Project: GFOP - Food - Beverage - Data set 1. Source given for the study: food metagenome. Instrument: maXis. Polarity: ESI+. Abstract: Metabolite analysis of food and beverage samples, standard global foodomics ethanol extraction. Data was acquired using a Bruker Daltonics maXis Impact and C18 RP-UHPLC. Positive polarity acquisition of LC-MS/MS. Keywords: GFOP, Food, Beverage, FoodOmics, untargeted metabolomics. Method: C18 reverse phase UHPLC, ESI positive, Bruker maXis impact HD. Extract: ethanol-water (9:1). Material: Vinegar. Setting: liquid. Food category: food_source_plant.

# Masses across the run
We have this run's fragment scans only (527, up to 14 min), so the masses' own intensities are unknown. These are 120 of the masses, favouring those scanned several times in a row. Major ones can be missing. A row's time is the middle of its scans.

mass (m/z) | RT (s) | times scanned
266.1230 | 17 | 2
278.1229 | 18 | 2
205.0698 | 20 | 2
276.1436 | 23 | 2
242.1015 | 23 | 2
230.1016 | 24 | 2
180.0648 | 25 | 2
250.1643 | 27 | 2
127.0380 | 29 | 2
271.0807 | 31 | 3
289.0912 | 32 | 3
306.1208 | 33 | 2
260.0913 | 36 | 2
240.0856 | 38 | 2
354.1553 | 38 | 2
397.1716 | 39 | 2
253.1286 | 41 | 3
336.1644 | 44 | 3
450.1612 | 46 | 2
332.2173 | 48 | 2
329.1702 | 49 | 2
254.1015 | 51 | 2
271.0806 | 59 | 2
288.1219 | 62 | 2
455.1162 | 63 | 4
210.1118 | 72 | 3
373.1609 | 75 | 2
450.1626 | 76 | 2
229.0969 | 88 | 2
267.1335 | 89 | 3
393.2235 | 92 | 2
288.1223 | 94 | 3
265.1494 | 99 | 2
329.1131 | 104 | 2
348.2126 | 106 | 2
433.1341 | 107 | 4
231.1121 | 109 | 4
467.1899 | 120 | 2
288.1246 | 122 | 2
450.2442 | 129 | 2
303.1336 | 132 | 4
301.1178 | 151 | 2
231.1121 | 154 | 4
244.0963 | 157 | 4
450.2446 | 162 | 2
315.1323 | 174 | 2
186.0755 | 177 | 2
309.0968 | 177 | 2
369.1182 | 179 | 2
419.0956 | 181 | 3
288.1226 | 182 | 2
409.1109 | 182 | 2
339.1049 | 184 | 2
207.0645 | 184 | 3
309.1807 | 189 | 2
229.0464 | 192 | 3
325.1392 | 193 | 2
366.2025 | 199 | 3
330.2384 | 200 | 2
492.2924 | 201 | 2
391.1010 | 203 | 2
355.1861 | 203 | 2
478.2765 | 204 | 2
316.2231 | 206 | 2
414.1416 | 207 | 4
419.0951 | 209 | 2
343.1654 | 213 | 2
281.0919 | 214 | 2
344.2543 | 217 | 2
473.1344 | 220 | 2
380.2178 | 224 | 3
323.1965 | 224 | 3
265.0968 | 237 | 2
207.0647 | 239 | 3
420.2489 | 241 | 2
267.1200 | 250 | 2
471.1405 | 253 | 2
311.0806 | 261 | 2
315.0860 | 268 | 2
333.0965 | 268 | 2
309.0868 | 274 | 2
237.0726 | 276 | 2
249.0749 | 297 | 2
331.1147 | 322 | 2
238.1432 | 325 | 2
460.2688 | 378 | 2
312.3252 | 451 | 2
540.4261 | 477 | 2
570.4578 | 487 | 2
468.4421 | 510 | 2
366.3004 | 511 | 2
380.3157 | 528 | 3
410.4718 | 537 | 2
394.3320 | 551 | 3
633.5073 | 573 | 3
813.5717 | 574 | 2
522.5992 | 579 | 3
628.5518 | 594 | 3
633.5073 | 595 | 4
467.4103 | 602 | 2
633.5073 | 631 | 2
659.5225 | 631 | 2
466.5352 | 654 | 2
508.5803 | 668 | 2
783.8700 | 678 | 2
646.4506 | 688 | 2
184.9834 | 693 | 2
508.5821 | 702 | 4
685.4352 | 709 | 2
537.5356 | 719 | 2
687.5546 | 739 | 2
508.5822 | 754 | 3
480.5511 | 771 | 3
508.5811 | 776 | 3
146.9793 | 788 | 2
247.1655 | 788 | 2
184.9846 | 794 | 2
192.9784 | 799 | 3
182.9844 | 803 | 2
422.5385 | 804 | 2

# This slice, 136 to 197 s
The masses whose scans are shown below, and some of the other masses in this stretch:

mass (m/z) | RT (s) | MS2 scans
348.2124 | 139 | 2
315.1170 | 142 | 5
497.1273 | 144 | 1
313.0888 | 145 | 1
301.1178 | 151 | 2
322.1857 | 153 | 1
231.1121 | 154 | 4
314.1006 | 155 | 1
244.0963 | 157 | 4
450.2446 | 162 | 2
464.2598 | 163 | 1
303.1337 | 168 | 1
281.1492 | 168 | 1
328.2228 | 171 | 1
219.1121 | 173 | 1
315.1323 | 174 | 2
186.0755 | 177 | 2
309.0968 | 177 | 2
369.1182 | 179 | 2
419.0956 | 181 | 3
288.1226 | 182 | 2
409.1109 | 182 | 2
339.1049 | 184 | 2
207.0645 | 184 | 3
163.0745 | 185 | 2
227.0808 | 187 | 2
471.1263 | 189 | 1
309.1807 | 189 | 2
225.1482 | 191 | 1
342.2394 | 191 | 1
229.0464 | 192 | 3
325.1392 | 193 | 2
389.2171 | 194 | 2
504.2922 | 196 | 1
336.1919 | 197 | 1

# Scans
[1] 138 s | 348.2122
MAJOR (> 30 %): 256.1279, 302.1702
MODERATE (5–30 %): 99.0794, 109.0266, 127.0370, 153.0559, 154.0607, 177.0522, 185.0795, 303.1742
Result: Mass differences fit C2H6O to 302.1702. Formula candidates: C15H30N3O6+, score 0.10.

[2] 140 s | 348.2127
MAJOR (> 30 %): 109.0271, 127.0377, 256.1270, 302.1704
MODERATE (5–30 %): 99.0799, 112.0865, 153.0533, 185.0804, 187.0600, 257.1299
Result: Mass differences fit C2H6O to 302.1704. Formula candidates: C15H30N3O6+, score 0.14.

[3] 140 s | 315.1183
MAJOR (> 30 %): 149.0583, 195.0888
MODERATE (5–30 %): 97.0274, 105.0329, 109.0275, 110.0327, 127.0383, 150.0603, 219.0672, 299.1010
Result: Formula candidates: C13H19N2O7+, score 0.34.

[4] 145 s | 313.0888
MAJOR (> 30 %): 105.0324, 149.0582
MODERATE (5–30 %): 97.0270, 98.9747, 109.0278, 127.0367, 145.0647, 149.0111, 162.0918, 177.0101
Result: No annotation.

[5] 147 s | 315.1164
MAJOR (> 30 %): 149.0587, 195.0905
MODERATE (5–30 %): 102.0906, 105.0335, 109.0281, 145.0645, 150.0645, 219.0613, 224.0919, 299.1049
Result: Formula candidates: C17H19N2O2S+, score 0.66. Top candidate: [M+H]+ of C17H18N2O2S. Assuming C17H19N2O2S+: peaks explained: 195.0905 C13H11N2+, 149.0587 C9H9O2+, 145.0645 C10H9O+, 109.0281 C6H5O2+, 105.0335 C7H5O+, 102.0906 C5H12NO+.

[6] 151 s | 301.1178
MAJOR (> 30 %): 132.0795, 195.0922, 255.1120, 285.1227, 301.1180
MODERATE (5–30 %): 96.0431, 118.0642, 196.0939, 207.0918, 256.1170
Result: Likely formula C16H16N2O4 ([M+H]+, ion C16H17N2O4+).
Fragment ions:
m/z 96.0431 C5H6NO+
m/z 118.0642 C8H8N+
m/z 132.0795 C9H10N+
m/z 195.0922 C13H11N2+
m/z 207.0918 C14H11N2+
m/z 255.1120 C15H15N2O2+
m/z 301.1180 precursor

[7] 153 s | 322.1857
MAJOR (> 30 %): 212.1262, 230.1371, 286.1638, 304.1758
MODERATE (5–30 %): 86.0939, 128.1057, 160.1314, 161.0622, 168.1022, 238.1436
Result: Likely formula C14H27NO7 ([M+H]+, ion C14H28NO7+). Likely class: Carboxylic acids and derivatives.
Chance of each structure for C14H27NO7 [M+H]+:
CCOC(=O)C(CC(C)C)NCC(=O)C(O)C(O)C(O)CO (in silico) (0.10)
other (0.90)
Fragment ions:
m/z 128.1057 C7H14NO+
m/z 160.1314 C8H18NO2+
m/z 168.1022 C9H14NO2+
m/z 212.1262 C11H18NO3+
m/z 230.1371 C11H20NO4+
m/z 238.1436 C13H20NO3+
m/z 286.1638 C14H24NO5+
m/z 304.1758 C14H26NO6+

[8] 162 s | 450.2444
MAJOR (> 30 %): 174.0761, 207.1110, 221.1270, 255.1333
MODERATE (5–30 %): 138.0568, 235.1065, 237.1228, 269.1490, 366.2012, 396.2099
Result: Mass differences fit 3 H2O to 396.2099.

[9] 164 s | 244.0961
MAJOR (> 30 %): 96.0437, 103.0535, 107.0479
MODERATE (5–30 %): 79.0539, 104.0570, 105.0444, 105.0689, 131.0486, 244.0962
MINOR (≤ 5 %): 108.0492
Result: Ion formula C14H14NO3+; adduct and structure open.
Fragment ions:
m/z 79.0539 C6H7+
m/z 96.0437 C5H6NO+
m/z 103.0535 C8H7+
m/z 105.0689 C8H9+
m/z 107.0479 C7H7O+
m/z 131.0486 C9H7O+
m/z 244.0962 precursor

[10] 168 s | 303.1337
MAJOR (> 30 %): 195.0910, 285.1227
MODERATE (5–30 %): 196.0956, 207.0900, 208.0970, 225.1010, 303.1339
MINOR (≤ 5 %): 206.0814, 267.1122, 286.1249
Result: Tentatively Aspergillspin B, OCC(O)C(O)CC(O)c1nccc2c1[nH]c1ccccc12 (C16H18N2O4, [M+H]+). Likely class: Harmala alkaloids.
Chance of each structure for C16H18N2O4 [M+H]+:
Aspergillspin B, OCC(O)C(O)CC(O)c1nccc2c1[nH]c1ccccc12 (0.62)
other (0.38)
Fragment ions:
m/z 195.0910 C13H11N2+
m/z 206.0814 C11H12NO3+
m/z 207.0900 C14H11N2+
m/z 208.0970 C11H14NO3+
m/z 225.1010 C14H13N2O+
m/z 285.1227 C16H17N2O3+
m/z 303.1339 precursor

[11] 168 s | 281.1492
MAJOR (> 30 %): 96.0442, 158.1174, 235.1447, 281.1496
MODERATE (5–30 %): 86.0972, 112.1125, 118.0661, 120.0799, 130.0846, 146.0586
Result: Likely formula C14H20N2O4 ([M+H]+, ion C14H21N2O4+).
Chance of each structure for C14H20N2O4 [M+H]+:
4-methyl-2-(2-pyridin-3-yloxypropanoylamino)pentanoic acid, CC(C)CC(NC(=O)C(C)Oc1cccnc1)C(=O)O (0.42)
3-methyl-2-(2-pyridin-3-yloxypropanoylamino)pentanoic acid, CCC(C)C(NC(=O)C(C)Oc1cccnc1)C(=O)O (0.31)
other (0.27)
Fragment ions:
m/z 86.0972 C5H12N+
m/z 96.0442 C5H6NO+
m/z 112.1125 C7H14N+
m/z 120.0799 C8H10N+
m/z 130.0846 C6H12NO2+
m/z 146.0586 C9H8NO+
m/z 158.1174 C8H16NO2+
m/z 235.1447 C13H19N2O2+
m/z 281.1496 precursor

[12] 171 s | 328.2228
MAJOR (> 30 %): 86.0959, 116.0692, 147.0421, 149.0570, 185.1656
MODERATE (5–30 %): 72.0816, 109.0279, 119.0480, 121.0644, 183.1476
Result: Tentatively Ile-Val-Pro, CCC(C)C(N)C(=O)NC(C(=O)N1CCCC1C(=O)O)C(C)C or a related isomer (C16H29N3O4, [M+H]+).
Fragment ions:
m/z 72.0816 C4H10N+
m/z 86.0959 C5H12N+
m/z 109.0279 C6H5O2+
m/z 116.0692 C5H10NO2+
m/z 119.0480 C8H7O+
m/z 121.0644 C8H9O+
m/z 183.1476 C10H19N2O+

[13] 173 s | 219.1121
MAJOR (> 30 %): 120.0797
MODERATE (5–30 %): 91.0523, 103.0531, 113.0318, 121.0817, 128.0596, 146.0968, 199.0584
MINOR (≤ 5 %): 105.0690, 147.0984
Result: Likely formula C12H14N2O2 ([M+H]+, ion C12H15N2O2+).
Chance of each structure for C12H14N2O2 [M+H]+:
Cyclo(L-Phe-Ala), CC1NC(=O)C(Cc2ccccc2)NC1=O (0.45)
other (0.55)
Fragment ions:
m/z 103.0531 C8H7+
m/z 105.0690 C8H9+
m/z 120.0797 C8H10N+
m/z 146.0968 C10H12N+

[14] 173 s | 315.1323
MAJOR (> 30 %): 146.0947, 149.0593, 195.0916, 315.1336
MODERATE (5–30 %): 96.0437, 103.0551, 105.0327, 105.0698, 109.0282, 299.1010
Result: Ion formula probably C17H19N2O4+.
Fragment ions:
m/z 96.0437 C5H6NO+
m/z 103.0551 C8H7+
m/z 105.0327 C7H5O+
m/z 105.0698 C8H9+
m/z 109.0282 C6H5O2+
m/z 146.0947 C10H12N+
m/z 149.0593 C9H9O2+
m/z 195.0916 C13H11N2+
m/z 299.1010 C16H15N2O4+
m/z 315.1336 precursor

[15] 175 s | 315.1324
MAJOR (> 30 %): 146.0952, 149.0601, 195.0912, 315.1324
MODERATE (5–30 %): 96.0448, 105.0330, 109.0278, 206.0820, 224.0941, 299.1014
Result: Ion formula probably C17H19N2O4+.
Fragment ions:
m/z 96.0448 C5H6NO+
m/z 105.0330 C7H5O+
m/z 109.0278 C6H5O2+
m/z 146.0952 C10H12N+
m/z 149.0601 C9H9O2+
m/z 195.0912 C13H11N2+
m/z 299.1014 C16H15N2O4+
m/z 315.1324 precursor

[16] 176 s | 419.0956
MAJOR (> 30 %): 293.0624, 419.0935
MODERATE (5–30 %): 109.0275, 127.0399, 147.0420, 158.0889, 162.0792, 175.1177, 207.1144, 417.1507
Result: Ion formula probably C20H19O10+. A better scan would help confirm this.

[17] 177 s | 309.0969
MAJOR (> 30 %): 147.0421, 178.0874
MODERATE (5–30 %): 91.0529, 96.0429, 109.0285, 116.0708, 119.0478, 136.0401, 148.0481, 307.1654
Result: Mass differences fit C6H10O5 to 147.0421. Fragments with one fitting formula: 116.0708 C5H10NO2+.

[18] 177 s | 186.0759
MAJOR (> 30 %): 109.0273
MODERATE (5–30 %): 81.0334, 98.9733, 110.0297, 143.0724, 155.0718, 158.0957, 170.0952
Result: Likely formula C8H8O4 ([M+NH4]+, ion C8H12NO4+).
Chance of each structure for C8H8O4 [M+NH4]+:
5-Acetoxymethyl-2-furaldehyde, CC(=O)OCc1ccc(C=O)o1 (0.48)
other (0.52)
Fragment ions:
m/z 81.0334 C5H5O+
m/z 109.0273 C6H5O2+

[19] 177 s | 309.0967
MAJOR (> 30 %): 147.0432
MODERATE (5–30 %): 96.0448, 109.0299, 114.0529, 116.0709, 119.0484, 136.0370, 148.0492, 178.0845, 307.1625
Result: Mass differences fit C6H10O5 to 147.0432. Fragments with one fitting formula: 116.0709 C5H10NO2+, 96.0448 C5H6NO+. Formula candidates: C16H13N4O3+, score 0.10.

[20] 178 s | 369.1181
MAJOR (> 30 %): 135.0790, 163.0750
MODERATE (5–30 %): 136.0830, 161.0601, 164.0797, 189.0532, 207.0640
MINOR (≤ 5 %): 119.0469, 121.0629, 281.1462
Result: Likely formula C17H22O10 ([M+H-H2O]+, ion C17H21O9+). A better scan would help confirm this.
Chance of each structure for C17H22O10 [M+H-H2O]+:
COc1cc(C=CC(=O)OCC2OC(O)C(O)C(O)C2O)cc(OC)c1O (0.13)
Sinapoylhexoside, COc1cc(C=CC(=O)OC2OC(CO)C(O)C(O)C2O)cc(OC)c1O (0.13)
COc1cc(C=CC(=O)OCC(O)C(O)C(O)C(O)C=O)cc(OC)c1O (0.05)
other (0.69)
Fragment ions:
m/z 135.0790 C9H11O+
m/z 161.0601 C10H9O2+
m/z 163.0750 C10H11O2+
m/z 189.0532 C11H9O3+
m/z 207.0640 C11H11O4+

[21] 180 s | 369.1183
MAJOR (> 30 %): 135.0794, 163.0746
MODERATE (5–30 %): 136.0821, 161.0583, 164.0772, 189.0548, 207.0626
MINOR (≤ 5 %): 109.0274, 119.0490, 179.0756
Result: Likely formula C17H22O10 ([M+H-H2O]+, ion C17H21O9+). A better scan would help confirm this.
Chance of each structure for C17H22O10 [M+H-H2O]+:
COc1cc(C=CC(=O)OCC2OC(O)C(O)C(O)C2O)cc(OC)c1O (0.13)
Sinapoylhexoside, COc1cc(C=CC(=O)OC2OC(CO)C(O)C(O)C2O)cc(OC)c1O (0.13)
COc1cc(C=CC(=O)OCC(O)C(O)C(O)C(O)C=O)cc(OC)c1O (0.05)
other (0.69)
Fragment ions:
m/z 135.0794 C9H11O+
m/z 161.0583 C10H9O2+
m/z 163.0746 C10H11O2+
m/z 189.0548 C11H9O3+
m/z 207.0626 C11H11O4+

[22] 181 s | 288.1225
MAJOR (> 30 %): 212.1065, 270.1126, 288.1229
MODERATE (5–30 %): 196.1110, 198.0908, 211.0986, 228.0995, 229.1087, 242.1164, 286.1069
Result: Likely formula C16H17NO4 ([M+H]+, ion C16H18NO4+).
Fragment ions:
m/z 196.1110 C14H14N+
m/z 198.0908 C13H12NO+
m/z 212.1065 C14H14NO+
m/z 228.0995 C14H14NO2+
m/z 242.1164 C15H16NO2+
m/z 270.1126 C16H16NO3+
m/z 288.1229 precursor

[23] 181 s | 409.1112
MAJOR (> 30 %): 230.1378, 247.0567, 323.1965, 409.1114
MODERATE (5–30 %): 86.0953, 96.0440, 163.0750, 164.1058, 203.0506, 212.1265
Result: Mass differences fit C6H10O5 to 247.0567. Fragments with one fitting formula: 86.0953 C5H12N+.

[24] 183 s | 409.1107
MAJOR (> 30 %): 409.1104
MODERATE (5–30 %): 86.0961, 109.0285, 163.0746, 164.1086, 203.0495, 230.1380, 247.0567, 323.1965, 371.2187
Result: Mass differences fit C6H10O5 to 247.0567. Fragments with one fitting formula: 86.0961 C5H12N+.

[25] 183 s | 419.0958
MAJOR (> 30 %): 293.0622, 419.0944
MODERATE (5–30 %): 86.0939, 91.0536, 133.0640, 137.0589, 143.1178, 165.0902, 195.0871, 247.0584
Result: Ion formula probably C20H19O10+. A better scan would help confirm this.
Fragment ions:
m/z 91.0536 C7H7+
m/z 133.0640 C9H9O+
m/z 137.0589 C8H9O2+
m/z 165.0902 C10H13O2+
m/z 247.0584 C13H11O5+
m/z 293.0622 C14H13O7+
m/z 419.0944 precursor

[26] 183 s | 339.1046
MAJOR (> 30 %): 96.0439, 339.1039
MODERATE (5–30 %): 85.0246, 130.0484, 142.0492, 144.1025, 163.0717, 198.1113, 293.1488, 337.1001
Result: Mass differences fit C6H8O6 to 163.0717. Fragments with one fitting formula: 144.1025 C7H14NO2+, 142.0492 C6H8NO3+.

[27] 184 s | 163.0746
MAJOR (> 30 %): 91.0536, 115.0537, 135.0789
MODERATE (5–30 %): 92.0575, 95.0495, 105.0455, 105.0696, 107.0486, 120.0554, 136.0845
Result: Ion formula C10H11O2+; adduct and structure open.
Fragment ions:
m/z 91.0536 C7H7+
m/z 95.0495 C6H7O+
m/z 105.0696 C8H9+
m/z 107.0486 C7H7O+
m/z 115.0537 C9H7+
m/z 135.0789 C9H11O+

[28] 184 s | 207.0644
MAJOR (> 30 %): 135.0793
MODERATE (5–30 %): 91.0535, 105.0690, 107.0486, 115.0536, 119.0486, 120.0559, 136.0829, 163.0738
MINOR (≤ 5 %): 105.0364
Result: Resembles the [M+H-H2O]+ spectrum of 1-acetyl-2,4-dimethoxybenzene (COc1ccc(C(C)=O)c(OC)c1, m/z 163.0754); the precursor differs by +CO2. 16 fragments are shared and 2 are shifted. That gives C11H11O4+. The scaffold is a hypothesis.
Fragment ions:
m/z 91.0535 C7H7+
m/z 105.0690 C8H9+
m/z 107.0486 C7H7O+
m/z 115.0536 C9H7+
m/z 119.0486 C8H7O+
m/z 135.0793 C9H11O+
m/z 163.0738 C10H11O2+

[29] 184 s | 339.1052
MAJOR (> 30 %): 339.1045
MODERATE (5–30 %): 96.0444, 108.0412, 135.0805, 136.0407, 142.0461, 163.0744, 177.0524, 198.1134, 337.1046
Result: Ion formula probably C16H19O8+. A better scan would help confirm this.

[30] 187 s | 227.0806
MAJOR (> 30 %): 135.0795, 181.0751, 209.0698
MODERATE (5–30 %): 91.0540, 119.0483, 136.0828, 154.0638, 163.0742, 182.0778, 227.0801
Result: Likely formula C13H10N2O2 ([M+H]+, ion C13H11N2O2+).
Fragment ions:
m/z 91.0540 C7H7+
m/z 119.0483 C8H7O+
m/z 154.0638 C11H8N+
m/z 181.0751 C12H9N2+
m/z 209.0698 C13H9N2O+
m/z 227.0801 precursor

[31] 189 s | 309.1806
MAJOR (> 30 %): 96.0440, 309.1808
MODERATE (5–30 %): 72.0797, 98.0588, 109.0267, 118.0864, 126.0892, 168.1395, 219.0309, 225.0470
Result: Ion formula probably C16H25N2O4+.
Fragment ions:
m/z 72.0797 C4H10N+
m/z 96.0440 C5H6NO+
m/z 98.0588 C5H8NO+
m/z 109.0267 C6H5O2+
m/z 118.0864 C5H12NO2+
m/z 309.1808 precursor

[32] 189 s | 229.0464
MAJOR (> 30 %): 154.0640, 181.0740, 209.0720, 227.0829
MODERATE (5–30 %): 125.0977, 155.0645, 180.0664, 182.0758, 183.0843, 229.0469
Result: Ion formula C11H10NaO4+; adduct and structure open. This ion alone may not settle the call. Some main peaks are unassigned, so the spectrum may be mixed.

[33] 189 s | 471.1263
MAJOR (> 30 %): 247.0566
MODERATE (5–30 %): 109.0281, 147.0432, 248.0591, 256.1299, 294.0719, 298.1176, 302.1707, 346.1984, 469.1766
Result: Ion formula probably C22H24NaO10+.
Fragment ions:
m/z 109.0281 C6H5O2+
m/z 147.0432 C9H7O2+
m/z 247.0566 C11H12NaO5+

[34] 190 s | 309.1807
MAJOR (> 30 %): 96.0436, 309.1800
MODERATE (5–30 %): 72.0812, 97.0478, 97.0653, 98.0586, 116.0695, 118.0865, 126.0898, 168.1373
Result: Likely formula C16H24N2O4 ([M+H]+, ion C16H25N2O4+). Likely class: Carboxylic acids and derivatives.
Fragment ions:
m/z 72.0812 C4H10N+
m/z 96.0436 C5H6NO+
m/z 97.0653 C6H9O+
m/z 98.0586 C5H8NO+
m/z 116.0695 C5H10NO2+
m/z 118.0865 C5H12NO2+
m/z 126.0898 C7H12NO+
m/z 168.1373 C10H18NO+
m/z 309.1800 precursor

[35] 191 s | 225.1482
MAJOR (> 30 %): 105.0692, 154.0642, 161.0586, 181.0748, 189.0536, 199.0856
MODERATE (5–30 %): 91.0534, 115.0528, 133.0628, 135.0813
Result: Likely formula C13H20O3 ([M+H]+, ion C13H21O3+). Some main peaks are unassigned, so the spectrum may be mixed.

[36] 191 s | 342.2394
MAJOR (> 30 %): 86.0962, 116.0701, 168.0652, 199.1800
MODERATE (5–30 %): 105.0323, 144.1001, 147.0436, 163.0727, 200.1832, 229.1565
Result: Likely formula C17H31N3O4 ([M+H]+, ion C17H32N3O4+).
Chance of each structure for C17H31N3O4 [M+H]+:
Ile-Ile-Pro, CCC(C)C(N)C(=O)NC(C(=O)N1CCCC1C(=O)O)C(C)CC (0.10)
Leu-Leu-Pro, CC(C)CC(N)C(=O)NC(CC(C)C)C(=O)N1CCCC1C(=O)O (0.06)
Leu-Ile-Pro, CCC(C)C(NC(=O)C(N)CC(C)C)C(=O)N1CCCC1C(=O)O (0.05)
Ile-Leu-Pro, CCC(C)C(N)C(=O)NC(CC(C)C)C(=O)N1CCCC1C(=O)O (0.05)
other (0.74)
Fragment ions:
m/z 86.0962 C5H12N+
m/z 105.0323 C7H5O+
m/z 116.0701 C5H10NO2+
m/z 144.1001 C7H14NO2+
m/z 147.0436 C9H7O2+
m/z 168.0652 C8H10NO3+
m/z 199.1800 C11H23N2O+
m/z 229.1565 C16H21O+

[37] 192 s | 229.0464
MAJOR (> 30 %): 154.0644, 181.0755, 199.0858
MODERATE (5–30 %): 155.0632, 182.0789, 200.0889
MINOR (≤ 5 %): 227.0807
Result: Ion formula C11H10NaO4+; adduct and structure open. This ion alone may not settle the call. Some main peaks are unassigned, so the spectrum may be mixed.

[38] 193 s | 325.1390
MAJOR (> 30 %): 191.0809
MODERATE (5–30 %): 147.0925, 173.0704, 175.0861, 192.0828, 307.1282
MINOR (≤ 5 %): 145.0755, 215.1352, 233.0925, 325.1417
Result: [M+H]+ of C15H20N2O6, probably Quinoxalinedione + 2Methyl +, Cc1cc2[nH]c(=O)c(=O)n(CC(O)C(O)C(O)CO)c2cc1C.
Chance of each structure for C15H20N2O6 [M+H]+:
Quinoxalinedione + 2Methyl +, Cc1cc2[nH]c(=O)c(=O)n(CC(O)C(O)C(O)CO)c2cc1C (0.78)
Cc1cc2[nH]c(=O)c(=O)[nH]c2c(CC(O)C(O)C(O)CO)c1C (0.05)
other (0.17)
Fragment ions:
m/z 173.0704 C10H9N2O+
m/z 175.0861 C10H11N2O+
m/z 191.0809 C10H11N2O2+
m/z 307.1282 C15H19N2O5+
m/z 325.1417 precursor

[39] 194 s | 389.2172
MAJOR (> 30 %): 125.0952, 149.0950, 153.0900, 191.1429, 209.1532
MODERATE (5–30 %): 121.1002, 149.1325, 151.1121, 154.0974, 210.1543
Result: Likely formula C19H32O8 ([M+H]+, ion C19H33O8+).
Fragment ions:
m/z 121.1002 C9H13+
m/z 125.0952 C8H13O+
m/z 149.0950 C10H13O+
m/z 149.1325 C11H17+
m/z 151.1121 C10H15O+
m/z 153.0900 C9H13O2+
m/z 191.1429 C13H19O+
m/z 209.1532 C13H21O2+

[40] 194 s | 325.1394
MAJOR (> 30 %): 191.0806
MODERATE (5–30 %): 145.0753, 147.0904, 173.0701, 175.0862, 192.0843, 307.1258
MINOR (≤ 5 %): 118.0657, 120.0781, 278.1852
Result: [M+H]+ of C15H20N2O6, probably Quinoxalinedione + 2Methyl +, Cc1cc2[nH]c(=O)c(=O)n(CC(O)C(O)C(O)CO)c2cc1C.
Chance of each structure for C15H20N2O6 [M+H]+:
Quinoxalinedione + 2Methyl +, Cc1cc2[nH]c(=O)c(=O)n(CC(O)C(O)C(O)CO)c2cc1C (0.76)
Cc1cc2[nH]c(=O)c(=O)[nH]c2c(CC(O)C(O)C(O)CO)c1C (0.05)
other (0.19)
Fragment ions:
m/z 145.0753 C9H9N2+
m/z 147.0904 C9H11N2+
m/z 173.0701 C10H9N2O+
m/z 175.0862 C10H11N2O+
m/z 191.0806 C10H11N2O2+
m/z 307.1258 C15H19N2O5+

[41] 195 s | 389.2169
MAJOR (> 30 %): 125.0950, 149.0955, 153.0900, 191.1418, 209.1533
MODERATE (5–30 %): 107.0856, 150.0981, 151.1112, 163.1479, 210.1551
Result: Likely formula C19H32O8 ([M+H]+, ion C19H33O8+).
Fragment ions:
m/z 107.0856 C8H11+
m/z 125.0950 C8H13O+
m/z 149.0955 C10H13O+
m/z 151.1112 C10H15O+
m/z 153.0900 C9H13O2+
m/z 163.1479 C12H19+
m/z 191.1418 C13H19O+
m/z 209.1533 C13H21O2+

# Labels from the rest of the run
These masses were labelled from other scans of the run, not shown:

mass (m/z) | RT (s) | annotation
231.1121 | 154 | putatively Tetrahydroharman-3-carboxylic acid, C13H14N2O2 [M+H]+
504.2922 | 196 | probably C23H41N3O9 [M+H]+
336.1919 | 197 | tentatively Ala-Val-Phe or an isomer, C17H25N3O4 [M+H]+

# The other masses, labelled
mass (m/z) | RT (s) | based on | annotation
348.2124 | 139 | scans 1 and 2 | unlabelled
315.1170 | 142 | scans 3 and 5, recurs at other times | unlabelled (perhaps background, or a peak's tail)
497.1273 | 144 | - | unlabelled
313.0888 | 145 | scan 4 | unlabelled
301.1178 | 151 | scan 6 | probably C16H16N2O4 [M+H]+
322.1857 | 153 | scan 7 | probably C14H27NO7 [M+H]+
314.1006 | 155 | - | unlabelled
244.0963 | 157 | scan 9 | C14H14NO3+
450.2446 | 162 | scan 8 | unlabelled
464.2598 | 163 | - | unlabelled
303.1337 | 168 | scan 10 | tentatively Aspergillspin B, C16H18N2O4 [M+H]+
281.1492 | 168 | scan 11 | probably C14H20N2O4 [M+H]+
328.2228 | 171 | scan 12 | tentatively Ile-Val-Pro or an isomer, C16H29N3O4 [M+H]+
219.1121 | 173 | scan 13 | probably C12H14N2O2 [M+H]+
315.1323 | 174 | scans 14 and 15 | tentatively C17H19N2O4+
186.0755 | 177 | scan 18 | probably C8H8O4 [M+NH4]+
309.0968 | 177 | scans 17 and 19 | unlabelled
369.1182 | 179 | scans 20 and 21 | probably C17H22O10 [M+H-H2O]+
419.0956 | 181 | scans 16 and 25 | tentatively C20H19O10+
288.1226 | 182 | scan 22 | probably C16H17NO4 [M+H]+
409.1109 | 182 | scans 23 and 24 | unlabelled
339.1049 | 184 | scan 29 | tentatively C16H19O8+
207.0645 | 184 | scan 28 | C11H11O4+
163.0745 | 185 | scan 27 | C10H11O2+
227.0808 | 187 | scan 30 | probably C13H10N2O2 [M+H]+
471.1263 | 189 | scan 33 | tentatively C22H24NaO10+
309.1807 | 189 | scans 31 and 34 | probably C16H24N2O4 [M+H]+
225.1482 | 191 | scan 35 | probably C13H20O3 [M+H]+ (the spectrum may be mixed)
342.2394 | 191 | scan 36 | probably C17H31N3O4 [M+H]+
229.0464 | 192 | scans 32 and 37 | probably C11H10NaO4+ (the spectrum may be mixed)
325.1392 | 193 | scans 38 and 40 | likely Quinoxalinedione + 2Methyl +, C15H20N2O6 [M+H]+
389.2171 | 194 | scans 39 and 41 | probably C19H32O8 [M+H]+